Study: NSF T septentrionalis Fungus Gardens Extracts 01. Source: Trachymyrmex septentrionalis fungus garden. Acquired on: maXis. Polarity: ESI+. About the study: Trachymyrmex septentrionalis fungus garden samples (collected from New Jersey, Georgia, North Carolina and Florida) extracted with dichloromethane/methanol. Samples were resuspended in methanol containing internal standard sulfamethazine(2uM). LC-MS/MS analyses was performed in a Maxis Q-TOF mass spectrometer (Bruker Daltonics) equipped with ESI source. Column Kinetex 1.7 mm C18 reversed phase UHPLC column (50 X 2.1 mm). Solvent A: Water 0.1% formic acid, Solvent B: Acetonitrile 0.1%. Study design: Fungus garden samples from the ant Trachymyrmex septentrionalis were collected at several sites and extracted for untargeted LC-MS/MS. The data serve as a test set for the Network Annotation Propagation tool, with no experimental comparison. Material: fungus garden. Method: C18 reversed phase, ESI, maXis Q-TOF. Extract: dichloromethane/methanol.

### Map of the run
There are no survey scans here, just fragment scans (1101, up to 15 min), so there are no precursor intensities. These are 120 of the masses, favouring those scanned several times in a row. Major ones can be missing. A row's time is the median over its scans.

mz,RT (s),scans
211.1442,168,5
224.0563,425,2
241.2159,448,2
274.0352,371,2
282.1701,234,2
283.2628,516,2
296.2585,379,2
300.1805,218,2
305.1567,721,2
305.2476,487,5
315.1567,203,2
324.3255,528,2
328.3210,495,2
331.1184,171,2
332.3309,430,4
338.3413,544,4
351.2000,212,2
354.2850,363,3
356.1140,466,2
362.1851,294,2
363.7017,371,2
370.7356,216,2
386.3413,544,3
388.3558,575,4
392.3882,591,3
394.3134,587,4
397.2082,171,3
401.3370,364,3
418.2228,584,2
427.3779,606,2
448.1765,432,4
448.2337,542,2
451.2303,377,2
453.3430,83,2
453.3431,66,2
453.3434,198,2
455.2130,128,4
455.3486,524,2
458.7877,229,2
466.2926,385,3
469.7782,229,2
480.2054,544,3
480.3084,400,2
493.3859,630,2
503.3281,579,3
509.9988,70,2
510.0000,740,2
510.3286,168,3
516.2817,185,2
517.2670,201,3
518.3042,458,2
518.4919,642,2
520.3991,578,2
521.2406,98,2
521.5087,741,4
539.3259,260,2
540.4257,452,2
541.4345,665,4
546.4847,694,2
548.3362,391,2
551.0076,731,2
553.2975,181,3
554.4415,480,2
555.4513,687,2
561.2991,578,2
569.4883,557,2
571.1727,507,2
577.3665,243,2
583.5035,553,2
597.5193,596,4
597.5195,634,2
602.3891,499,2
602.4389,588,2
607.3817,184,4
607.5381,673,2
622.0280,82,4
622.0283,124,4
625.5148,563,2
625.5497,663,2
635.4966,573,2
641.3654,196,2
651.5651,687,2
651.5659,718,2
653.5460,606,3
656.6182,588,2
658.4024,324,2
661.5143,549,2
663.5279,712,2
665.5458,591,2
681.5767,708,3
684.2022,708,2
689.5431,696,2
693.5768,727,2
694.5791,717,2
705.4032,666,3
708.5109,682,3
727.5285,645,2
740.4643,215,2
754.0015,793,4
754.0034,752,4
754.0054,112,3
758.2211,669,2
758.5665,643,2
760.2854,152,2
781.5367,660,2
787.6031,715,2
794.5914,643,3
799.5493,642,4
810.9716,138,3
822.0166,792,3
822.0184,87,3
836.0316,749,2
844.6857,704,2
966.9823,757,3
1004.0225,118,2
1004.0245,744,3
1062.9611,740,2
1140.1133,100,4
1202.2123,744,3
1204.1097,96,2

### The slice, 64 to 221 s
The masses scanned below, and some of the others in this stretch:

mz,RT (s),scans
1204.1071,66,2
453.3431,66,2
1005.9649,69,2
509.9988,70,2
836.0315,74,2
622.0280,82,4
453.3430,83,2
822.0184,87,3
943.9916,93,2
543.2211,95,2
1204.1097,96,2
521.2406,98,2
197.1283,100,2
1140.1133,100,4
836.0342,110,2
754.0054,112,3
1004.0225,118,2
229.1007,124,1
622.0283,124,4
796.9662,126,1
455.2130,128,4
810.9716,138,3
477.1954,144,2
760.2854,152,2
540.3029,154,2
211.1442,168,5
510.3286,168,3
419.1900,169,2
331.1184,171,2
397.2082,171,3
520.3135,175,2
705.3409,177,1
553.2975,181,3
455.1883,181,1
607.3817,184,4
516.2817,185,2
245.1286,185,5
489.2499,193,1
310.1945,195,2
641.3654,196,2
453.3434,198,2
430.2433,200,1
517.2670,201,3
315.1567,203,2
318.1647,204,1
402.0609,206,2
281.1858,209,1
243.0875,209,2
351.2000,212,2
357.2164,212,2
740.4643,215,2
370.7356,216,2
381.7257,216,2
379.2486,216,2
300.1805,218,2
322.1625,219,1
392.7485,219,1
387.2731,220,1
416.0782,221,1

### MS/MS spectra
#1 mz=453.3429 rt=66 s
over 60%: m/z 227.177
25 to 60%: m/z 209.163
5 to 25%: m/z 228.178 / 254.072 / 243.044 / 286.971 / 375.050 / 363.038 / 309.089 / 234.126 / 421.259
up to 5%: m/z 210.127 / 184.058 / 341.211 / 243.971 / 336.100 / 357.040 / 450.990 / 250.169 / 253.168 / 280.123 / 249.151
Tentative composition C24H45N4O4+. A better scan would help confirm this.

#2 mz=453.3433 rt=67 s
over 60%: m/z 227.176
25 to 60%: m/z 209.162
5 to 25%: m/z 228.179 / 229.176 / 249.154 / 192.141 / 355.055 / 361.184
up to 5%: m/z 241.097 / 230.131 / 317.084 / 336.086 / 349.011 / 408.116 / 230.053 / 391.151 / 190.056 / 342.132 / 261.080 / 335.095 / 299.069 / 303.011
Tentative composition C24H45N4O4+. A better scan would help confirm this. (p = 0.69).
Peaks:
m/z 227.176 C12H23N2O2+
m/z 241.097 C14H13N2O2+

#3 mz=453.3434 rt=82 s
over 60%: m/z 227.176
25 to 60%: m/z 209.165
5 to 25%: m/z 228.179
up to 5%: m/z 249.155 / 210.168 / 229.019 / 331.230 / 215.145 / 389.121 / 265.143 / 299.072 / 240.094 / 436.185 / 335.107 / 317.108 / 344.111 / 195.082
Tentative composition C24H45N4O4+. A better scan would help confirm this. (p = 0.72).
Peaks:
m/z 209.165 C12H21N2O+
m/z 227.176 C12H23N2O2+
m/z 249.155 C9H21N4O4+

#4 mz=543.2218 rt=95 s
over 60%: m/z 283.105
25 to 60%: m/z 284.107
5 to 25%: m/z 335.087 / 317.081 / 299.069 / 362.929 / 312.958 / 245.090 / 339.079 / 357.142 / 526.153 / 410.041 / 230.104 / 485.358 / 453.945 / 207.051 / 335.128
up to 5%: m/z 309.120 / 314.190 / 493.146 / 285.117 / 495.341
The ion is C28H32N4NaO6+. A better scan would help confirm this. (p = 0.94).
Peaks:
m/z 207.051 C8H7N4O3+
m/z 245.090 C11H14N2NaO3+
m/z 283.105 C14H16N2NaO3+
m/z 285.117 C9H18N4NaO5+
m/z 314.190 C23H24N+
m/z 317.081 C20H13O4+
m/z 335.087 C16H14N3NaO4+•
m/z 357.142 C17H22N2NaO5+

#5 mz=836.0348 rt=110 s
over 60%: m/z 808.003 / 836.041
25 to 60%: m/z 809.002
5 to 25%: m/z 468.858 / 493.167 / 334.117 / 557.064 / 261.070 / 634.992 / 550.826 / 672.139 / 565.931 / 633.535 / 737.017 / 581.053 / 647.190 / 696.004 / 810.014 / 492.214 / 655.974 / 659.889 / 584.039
Neutral losses: C2H4 to 808.003, C6H12O6 to 655.974.

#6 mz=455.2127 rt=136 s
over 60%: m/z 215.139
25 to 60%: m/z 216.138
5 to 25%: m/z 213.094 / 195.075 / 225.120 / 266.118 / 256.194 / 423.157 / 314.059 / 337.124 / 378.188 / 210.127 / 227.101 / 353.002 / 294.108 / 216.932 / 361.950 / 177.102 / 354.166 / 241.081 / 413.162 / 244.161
Ion C20H31N4O8+, likely [M+H]+ of C20H30N4O8; structure open. A better scan would help confirm this. (p = 0.84).
Chance of each structure:
16% CC(C)C(NC(=O)C1CCCN1C(=O)C(CCC(=O)O)NC(=O)C1CCC(=O)N1)C(=O)O as [M+H]+ (in silico)
3% CC(C)C(NC(=O)C1CCCN1C(=O)C(CCC(=O)O)NC(=O)C(N)CCC(=O)O)C(=O)O as [M+H-H2O]+ (in silico)
81% not listed
Peaks:
m/z 177.102 C10H13N2O+
m/z 210.127 C15H16N+
m/z 215.139 C10H19N2O3+
m/z 216.138 C14H18NO+
m/z 225.120 C6H17N4O5+
m/z 241.081 C10H13N2O5+
m/z 256.194 C17H24N2+•
m/z 266.118 C17H16NO2+
m/z 294.108 C13H16N3O5+
m/z 354.166 C16H24N3O6+
m/z 378.188 C15H28N3O8+ (loss of C5H3N)

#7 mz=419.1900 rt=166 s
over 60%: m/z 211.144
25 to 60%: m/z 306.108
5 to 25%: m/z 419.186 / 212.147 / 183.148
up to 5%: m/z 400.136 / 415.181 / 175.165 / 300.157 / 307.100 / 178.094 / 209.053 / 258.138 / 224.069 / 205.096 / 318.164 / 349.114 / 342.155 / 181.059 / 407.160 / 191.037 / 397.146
Tentative composition C18H28N4NaO6+. This ion alone may not settle the call. (p = 0.72).
Peaks:
m/z 211.144 C11H19N2O2+
m/z 306.108 C14H16N3O5+
m/z 419.186 C18H28N4NaO6+ (precursor)

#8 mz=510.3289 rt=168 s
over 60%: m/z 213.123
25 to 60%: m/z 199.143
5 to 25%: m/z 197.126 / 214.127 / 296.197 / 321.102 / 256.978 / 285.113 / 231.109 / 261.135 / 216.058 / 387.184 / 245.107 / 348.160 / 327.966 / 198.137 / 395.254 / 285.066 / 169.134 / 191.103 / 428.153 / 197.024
Tentative composition C25H44N5O6+. (p = 0.54).
Peaks:
m/z 169.134 C9H17N2O+
m/z 191.103 C7H15N2O4+
m/z 197.126 C8H15N5O+•
m/z 213.123 C10H17N2O3+
m/z 231.109 C8H15N4O4+
m/z 245.107 C17H13N2+
m/z 261.135 C13H17N4O2+
m/z 296.197 C15H26N3O3+
m/z 395.254 C21H35N2O5+

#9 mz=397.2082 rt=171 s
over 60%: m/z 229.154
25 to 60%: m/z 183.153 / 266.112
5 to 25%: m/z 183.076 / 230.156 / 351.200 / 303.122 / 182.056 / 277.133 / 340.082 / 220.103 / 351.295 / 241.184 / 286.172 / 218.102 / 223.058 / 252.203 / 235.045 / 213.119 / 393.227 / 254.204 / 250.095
Tentative composition C18H29N4O6+. (p = 0.79).
Peaks:
m/z 182.056 C7H8N3O3+
m/z 183.076 C8H11N2O3+
m/z 213.119 C5H17N4O5+
m/z 218.102 C9H16NO5+
m/z 229.154 C11H21N2O3+

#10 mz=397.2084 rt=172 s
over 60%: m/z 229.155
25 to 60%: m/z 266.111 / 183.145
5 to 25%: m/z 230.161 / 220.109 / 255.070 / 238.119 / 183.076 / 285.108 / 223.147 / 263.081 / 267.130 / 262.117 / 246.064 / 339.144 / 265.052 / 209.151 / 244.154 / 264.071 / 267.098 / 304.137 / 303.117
Tentative composition C18H29N4O6+. (p = 0.57).
Peaks:
m/z 183.076 C8H11N2O3+
m/z 220.109 C11H14N3O2+
m/z 229.155 C11H21N2O3+
m/z 238.119 C11H16N3O3+
m/z 244.154 C12H22NO4+
m/z 262.117 C13H16N3O3+
m/z 267.098 C12H15N2O5+
m/z 267.130 C8H19N4O6+
m/z 285.108 C12H17N2O6+

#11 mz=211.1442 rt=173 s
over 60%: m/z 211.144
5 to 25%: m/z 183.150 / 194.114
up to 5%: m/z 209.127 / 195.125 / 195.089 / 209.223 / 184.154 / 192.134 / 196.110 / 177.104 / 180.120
Ion C11H19N2O2+, likely [M+H]+ of C11H18N2O2; structure open.

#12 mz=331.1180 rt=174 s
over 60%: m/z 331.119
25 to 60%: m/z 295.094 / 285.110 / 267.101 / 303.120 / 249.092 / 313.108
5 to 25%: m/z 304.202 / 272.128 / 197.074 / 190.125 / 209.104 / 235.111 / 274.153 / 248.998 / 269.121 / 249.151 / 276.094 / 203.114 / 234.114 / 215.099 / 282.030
Tentative composition C18H19O6+.

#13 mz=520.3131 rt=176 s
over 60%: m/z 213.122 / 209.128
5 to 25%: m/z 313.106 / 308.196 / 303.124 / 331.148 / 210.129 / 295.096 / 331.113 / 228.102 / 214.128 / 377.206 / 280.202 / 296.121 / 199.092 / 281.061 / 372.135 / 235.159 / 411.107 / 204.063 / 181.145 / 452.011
Tentative composition C26H42N5O6+. (p = 0.57).
Chance of each structure for C26H38N4O6 [M+NH4]+:
38% Probestin, CC(C)CC(NC(=O)C(O)C(N)Cc1ccccc1)C(=O)N1CCCC1C(=O)N1CCCC1C(=O)O
62% not listed
Peaks:
m/z 181.145 C9H17N4+
m/z 199.092 C5H15N2O6+
m/z 209.128 C11H17N2O2+
m/z 228.102 C14H14NO2+
m/z 280.202 C15H26N3O2+
m/z 308.196 C16H26N3O3+
m/z 331.148 C12H21N5O6+•
m/z 377.206 C20H29N2O5+

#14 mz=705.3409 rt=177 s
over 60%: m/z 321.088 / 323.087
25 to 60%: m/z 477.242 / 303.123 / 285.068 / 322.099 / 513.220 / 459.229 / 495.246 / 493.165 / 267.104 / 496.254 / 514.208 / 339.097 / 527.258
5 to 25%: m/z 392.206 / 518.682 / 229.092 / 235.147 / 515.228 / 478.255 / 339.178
Tentative formulas, best first: C36H53N2O10S+ 0.14.

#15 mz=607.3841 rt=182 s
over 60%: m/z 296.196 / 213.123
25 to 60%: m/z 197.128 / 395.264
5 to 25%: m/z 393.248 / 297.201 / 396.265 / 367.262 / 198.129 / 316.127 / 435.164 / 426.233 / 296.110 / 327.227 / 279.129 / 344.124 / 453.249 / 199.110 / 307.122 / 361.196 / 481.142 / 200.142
[M+H]+ of C30H50N6O7; a weak lead is CC(C)C(NC(=O)C1CCCN1)C(=O)NC(C(=O)NC(C(=O)N1CCCC1C(=O)N1CCCC1C(=O)O)C(C)C)C(C)C or something close to it. A better scan would help confirm this. (p = 0.58).
Peaks:
m/z 197.128 C10H17N2O2+
m/z 200.142 C14H18N+
m/z 213.123 C10H17N2O3+
m/z 279.129 C9H19N4O6+
m/z 296.196 C15H26N3O3+
m/z 307.122 C22H15N2+
m/z 361.196 C16H29N2O7+
m/z 367.262 C25H35O2+
m/z 393.248 C20H33N4O4+
m/z 395.264 C20H35N4O4+
m/z 426.233 C19H32N5O6+

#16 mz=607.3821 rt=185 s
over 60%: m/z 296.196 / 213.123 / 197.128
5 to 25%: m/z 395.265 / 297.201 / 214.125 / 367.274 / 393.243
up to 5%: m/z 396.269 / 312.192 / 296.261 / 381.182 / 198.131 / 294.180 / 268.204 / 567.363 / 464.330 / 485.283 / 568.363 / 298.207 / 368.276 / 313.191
[M+H]+ of C30H50N6O7; a weak lead is CC(C)C(NC(=O)C1CCCN1)C(=O)NC(C(=O)NC(C(=O)N1CCCC1C(=O)N1CCCC1C(=O)O)C(C)C)C(C)C or something close to it. (p = 0.62). Class: Polypeptides.
Peaks:
m/z 197.128 C10H17N2O2+
m/z 213.123 C10H17N2O3+
m/z 296.196 C15H26N3O3+
m/z 312.192 C15H26N3O4+
m/z 367.274 C24H35N2O+
m/z 395.265 C20H35N4O4+

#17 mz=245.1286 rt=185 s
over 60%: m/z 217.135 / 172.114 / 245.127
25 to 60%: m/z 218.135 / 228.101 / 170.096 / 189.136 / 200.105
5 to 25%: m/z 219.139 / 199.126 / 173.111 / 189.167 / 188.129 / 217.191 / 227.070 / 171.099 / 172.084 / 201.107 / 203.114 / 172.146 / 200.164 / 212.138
Neutral losses: NH3 to 228.101, C2H5NO2 to 170.096.

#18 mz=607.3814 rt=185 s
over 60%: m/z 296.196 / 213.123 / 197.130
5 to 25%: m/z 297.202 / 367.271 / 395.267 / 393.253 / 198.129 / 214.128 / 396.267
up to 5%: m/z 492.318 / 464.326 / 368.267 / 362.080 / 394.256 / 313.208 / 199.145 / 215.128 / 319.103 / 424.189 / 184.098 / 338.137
[M+H]+ of C30H50N6O7; a weak lead is CC(C)C(NC(=O)C1CCCN1)C(=O)NC(C(=O)NC(C(=O)N1CCCC1C(=O)N1CCCC1C(=O)O)C(C)C)C(C)C or something close to it. (p = 0.63).
Peaks:
m/z 213.123 C10H17N2O3+
m/z 296.196 C15H26N3O3+

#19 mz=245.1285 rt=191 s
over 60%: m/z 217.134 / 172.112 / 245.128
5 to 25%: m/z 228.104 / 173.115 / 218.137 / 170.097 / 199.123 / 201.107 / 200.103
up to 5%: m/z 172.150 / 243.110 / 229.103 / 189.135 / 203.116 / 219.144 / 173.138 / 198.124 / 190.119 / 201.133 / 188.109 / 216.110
Neutral losses: CO to 217.134, C2H5NO2 to 170.097.

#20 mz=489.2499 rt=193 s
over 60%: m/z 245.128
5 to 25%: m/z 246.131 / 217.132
The ion is C28H33N4O4+. (p = 0.98).
Peaks:
m/z 245.128 C14H17N2O2+

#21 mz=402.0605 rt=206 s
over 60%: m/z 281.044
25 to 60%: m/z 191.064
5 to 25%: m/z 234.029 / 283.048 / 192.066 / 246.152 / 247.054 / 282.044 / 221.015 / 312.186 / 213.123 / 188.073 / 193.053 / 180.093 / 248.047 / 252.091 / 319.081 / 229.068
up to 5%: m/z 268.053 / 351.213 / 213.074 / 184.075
Tentative formulas, best first: C14H16N3O9S+ 0.10.

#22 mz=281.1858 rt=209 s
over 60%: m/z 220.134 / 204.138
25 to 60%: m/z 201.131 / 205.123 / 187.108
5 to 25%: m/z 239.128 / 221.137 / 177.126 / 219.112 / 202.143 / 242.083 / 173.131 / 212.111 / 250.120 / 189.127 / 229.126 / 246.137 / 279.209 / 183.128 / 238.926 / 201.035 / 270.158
Tentative composition C15H25N2O3+.

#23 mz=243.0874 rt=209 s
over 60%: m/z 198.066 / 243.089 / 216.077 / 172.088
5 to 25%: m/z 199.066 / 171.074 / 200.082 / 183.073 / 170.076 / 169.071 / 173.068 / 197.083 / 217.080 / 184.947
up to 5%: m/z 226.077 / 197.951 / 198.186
Neutral losses: HCN to 216.077, HNCO to 200.082, CH3NO to 198.066.

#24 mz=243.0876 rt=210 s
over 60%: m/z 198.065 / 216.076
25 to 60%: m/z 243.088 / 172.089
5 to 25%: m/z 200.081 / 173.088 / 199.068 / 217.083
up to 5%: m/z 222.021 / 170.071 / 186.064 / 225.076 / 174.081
[M+H]+ of lumichrome (C12H10N4O2); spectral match. Cc1cc2nc3[nH]c(=O)[nH]c(=O)c3nc2cc1C.
Peaks:
m/z 170.071 C10H8N3+ (loss of C2H3NO2)
m/z 198.065 C11H8N3O+ (loss of CH3NO)
m/z 216.076 C11H10N3O2+ (loss of HCN)
m/z 243.088 C12H11N4O2+ (precursor)

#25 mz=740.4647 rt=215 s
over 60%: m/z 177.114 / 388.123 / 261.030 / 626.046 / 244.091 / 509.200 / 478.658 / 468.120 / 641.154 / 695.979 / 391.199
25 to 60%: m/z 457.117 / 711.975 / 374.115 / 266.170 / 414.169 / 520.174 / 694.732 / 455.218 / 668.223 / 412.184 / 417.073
Tentative composition C32H70NO17+. A better scan would help confirm this. Some main peaks are unassigned, so the spectrum may be mixed.

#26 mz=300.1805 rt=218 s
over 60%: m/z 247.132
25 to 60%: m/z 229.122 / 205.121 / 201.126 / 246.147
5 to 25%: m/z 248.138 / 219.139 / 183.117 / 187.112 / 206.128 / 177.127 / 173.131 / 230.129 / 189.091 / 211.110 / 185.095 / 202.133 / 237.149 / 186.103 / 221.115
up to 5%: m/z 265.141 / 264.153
Ion C15H26NO5+, likely [M+NH4]+ of C15H22O5; structure open. (p = 0.84).
Peaks:
m/z 177.127 C12H17O+
m/z 183.117 C14H15+
m/z 185.095 C13H13O+
m/z 187.112 C13H15O+
m/z 189.091 C12H13O2+
m/z 201.126 C14H17O+
m/z 205.121 C13H17O2+
m/z 229.122 C15H17O2+
m/z 237.149 C14H21O3+ (loss of CH5NO2)
m/z 247.132 C15H19O3+ (loss of 2 H2O + NH3)

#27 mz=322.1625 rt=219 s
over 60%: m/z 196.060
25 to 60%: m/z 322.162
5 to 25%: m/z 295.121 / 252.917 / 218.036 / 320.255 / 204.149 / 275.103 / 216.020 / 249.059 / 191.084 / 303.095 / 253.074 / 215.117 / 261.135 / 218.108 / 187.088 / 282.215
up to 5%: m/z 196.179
The ion is C15H25NNaO5+. This ion alone may not settle the call. (p = 0.98).
Peaks:
m/z 196.060 C9H10NO4+
m/z 322.162 C15H25NNaO5+ (precursor)

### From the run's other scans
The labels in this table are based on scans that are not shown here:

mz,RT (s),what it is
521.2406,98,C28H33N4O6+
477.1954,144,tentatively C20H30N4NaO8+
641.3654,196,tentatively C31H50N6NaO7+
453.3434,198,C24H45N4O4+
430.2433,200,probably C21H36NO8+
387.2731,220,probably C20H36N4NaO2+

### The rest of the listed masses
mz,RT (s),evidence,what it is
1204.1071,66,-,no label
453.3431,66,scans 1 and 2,tentatively C24H45N4O4+
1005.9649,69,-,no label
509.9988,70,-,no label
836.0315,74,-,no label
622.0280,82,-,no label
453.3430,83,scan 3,tentatively C24H45N4O4+
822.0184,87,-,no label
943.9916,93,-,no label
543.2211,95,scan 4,probably C28H32N4NaO6+
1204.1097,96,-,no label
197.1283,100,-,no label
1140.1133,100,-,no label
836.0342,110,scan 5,no label
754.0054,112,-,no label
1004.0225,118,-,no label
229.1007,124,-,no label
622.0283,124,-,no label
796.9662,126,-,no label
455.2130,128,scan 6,probably C20H30N4O8 [M+H]+
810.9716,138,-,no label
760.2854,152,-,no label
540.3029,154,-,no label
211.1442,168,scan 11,probably C11H18N2O2 [M+H]+
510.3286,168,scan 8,tentatively C25H44N5O6+
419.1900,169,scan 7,tentatively C18H28N4NaO6+
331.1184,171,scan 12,tentatively C18H19O6+
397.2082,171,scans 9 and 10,tentatively C18H29N4O6+
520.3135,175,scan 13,tentatively C26H42N5O6+
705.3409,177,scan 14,no label
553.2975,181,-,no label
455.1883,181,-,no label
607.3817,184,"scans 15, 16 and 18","tentatively CC(C)C(NC(=O)C1CCCN1)C(=O)NC(C(=O)NC(C(=O)N1CCCC1C(=O)N1CCCC1C(=O)O)C(C)C)C(C)C or an isomer, C30H50N6O7 [M+H]+"
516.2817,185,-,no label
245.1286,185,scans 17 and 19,no label
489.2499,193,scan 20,C28H33N4O4+
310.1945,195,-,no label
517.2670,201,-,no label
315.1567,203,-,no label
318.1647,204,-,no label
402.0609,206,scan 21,no label
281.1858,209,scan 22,tentatively C15H25N2O3+
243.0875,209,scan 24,"putatively lumichrome, C12H10N4O2 [M+H]+"
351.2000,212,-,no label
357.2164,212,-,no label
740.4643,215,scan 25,tentatively C32H70NO17+ (the spectrum may be mixed)
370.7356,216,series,"probably an ethoxylated polymer, one of a series with steps of C2H4O"
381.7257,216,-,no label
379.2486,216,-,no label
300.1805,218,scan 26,probably C15H22O5 [M+NH4]+
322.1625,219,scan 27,probably C15H25NNaO5+
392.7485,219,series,"probably an ethoxylated polymer, one of a series with steps of C2H4O"
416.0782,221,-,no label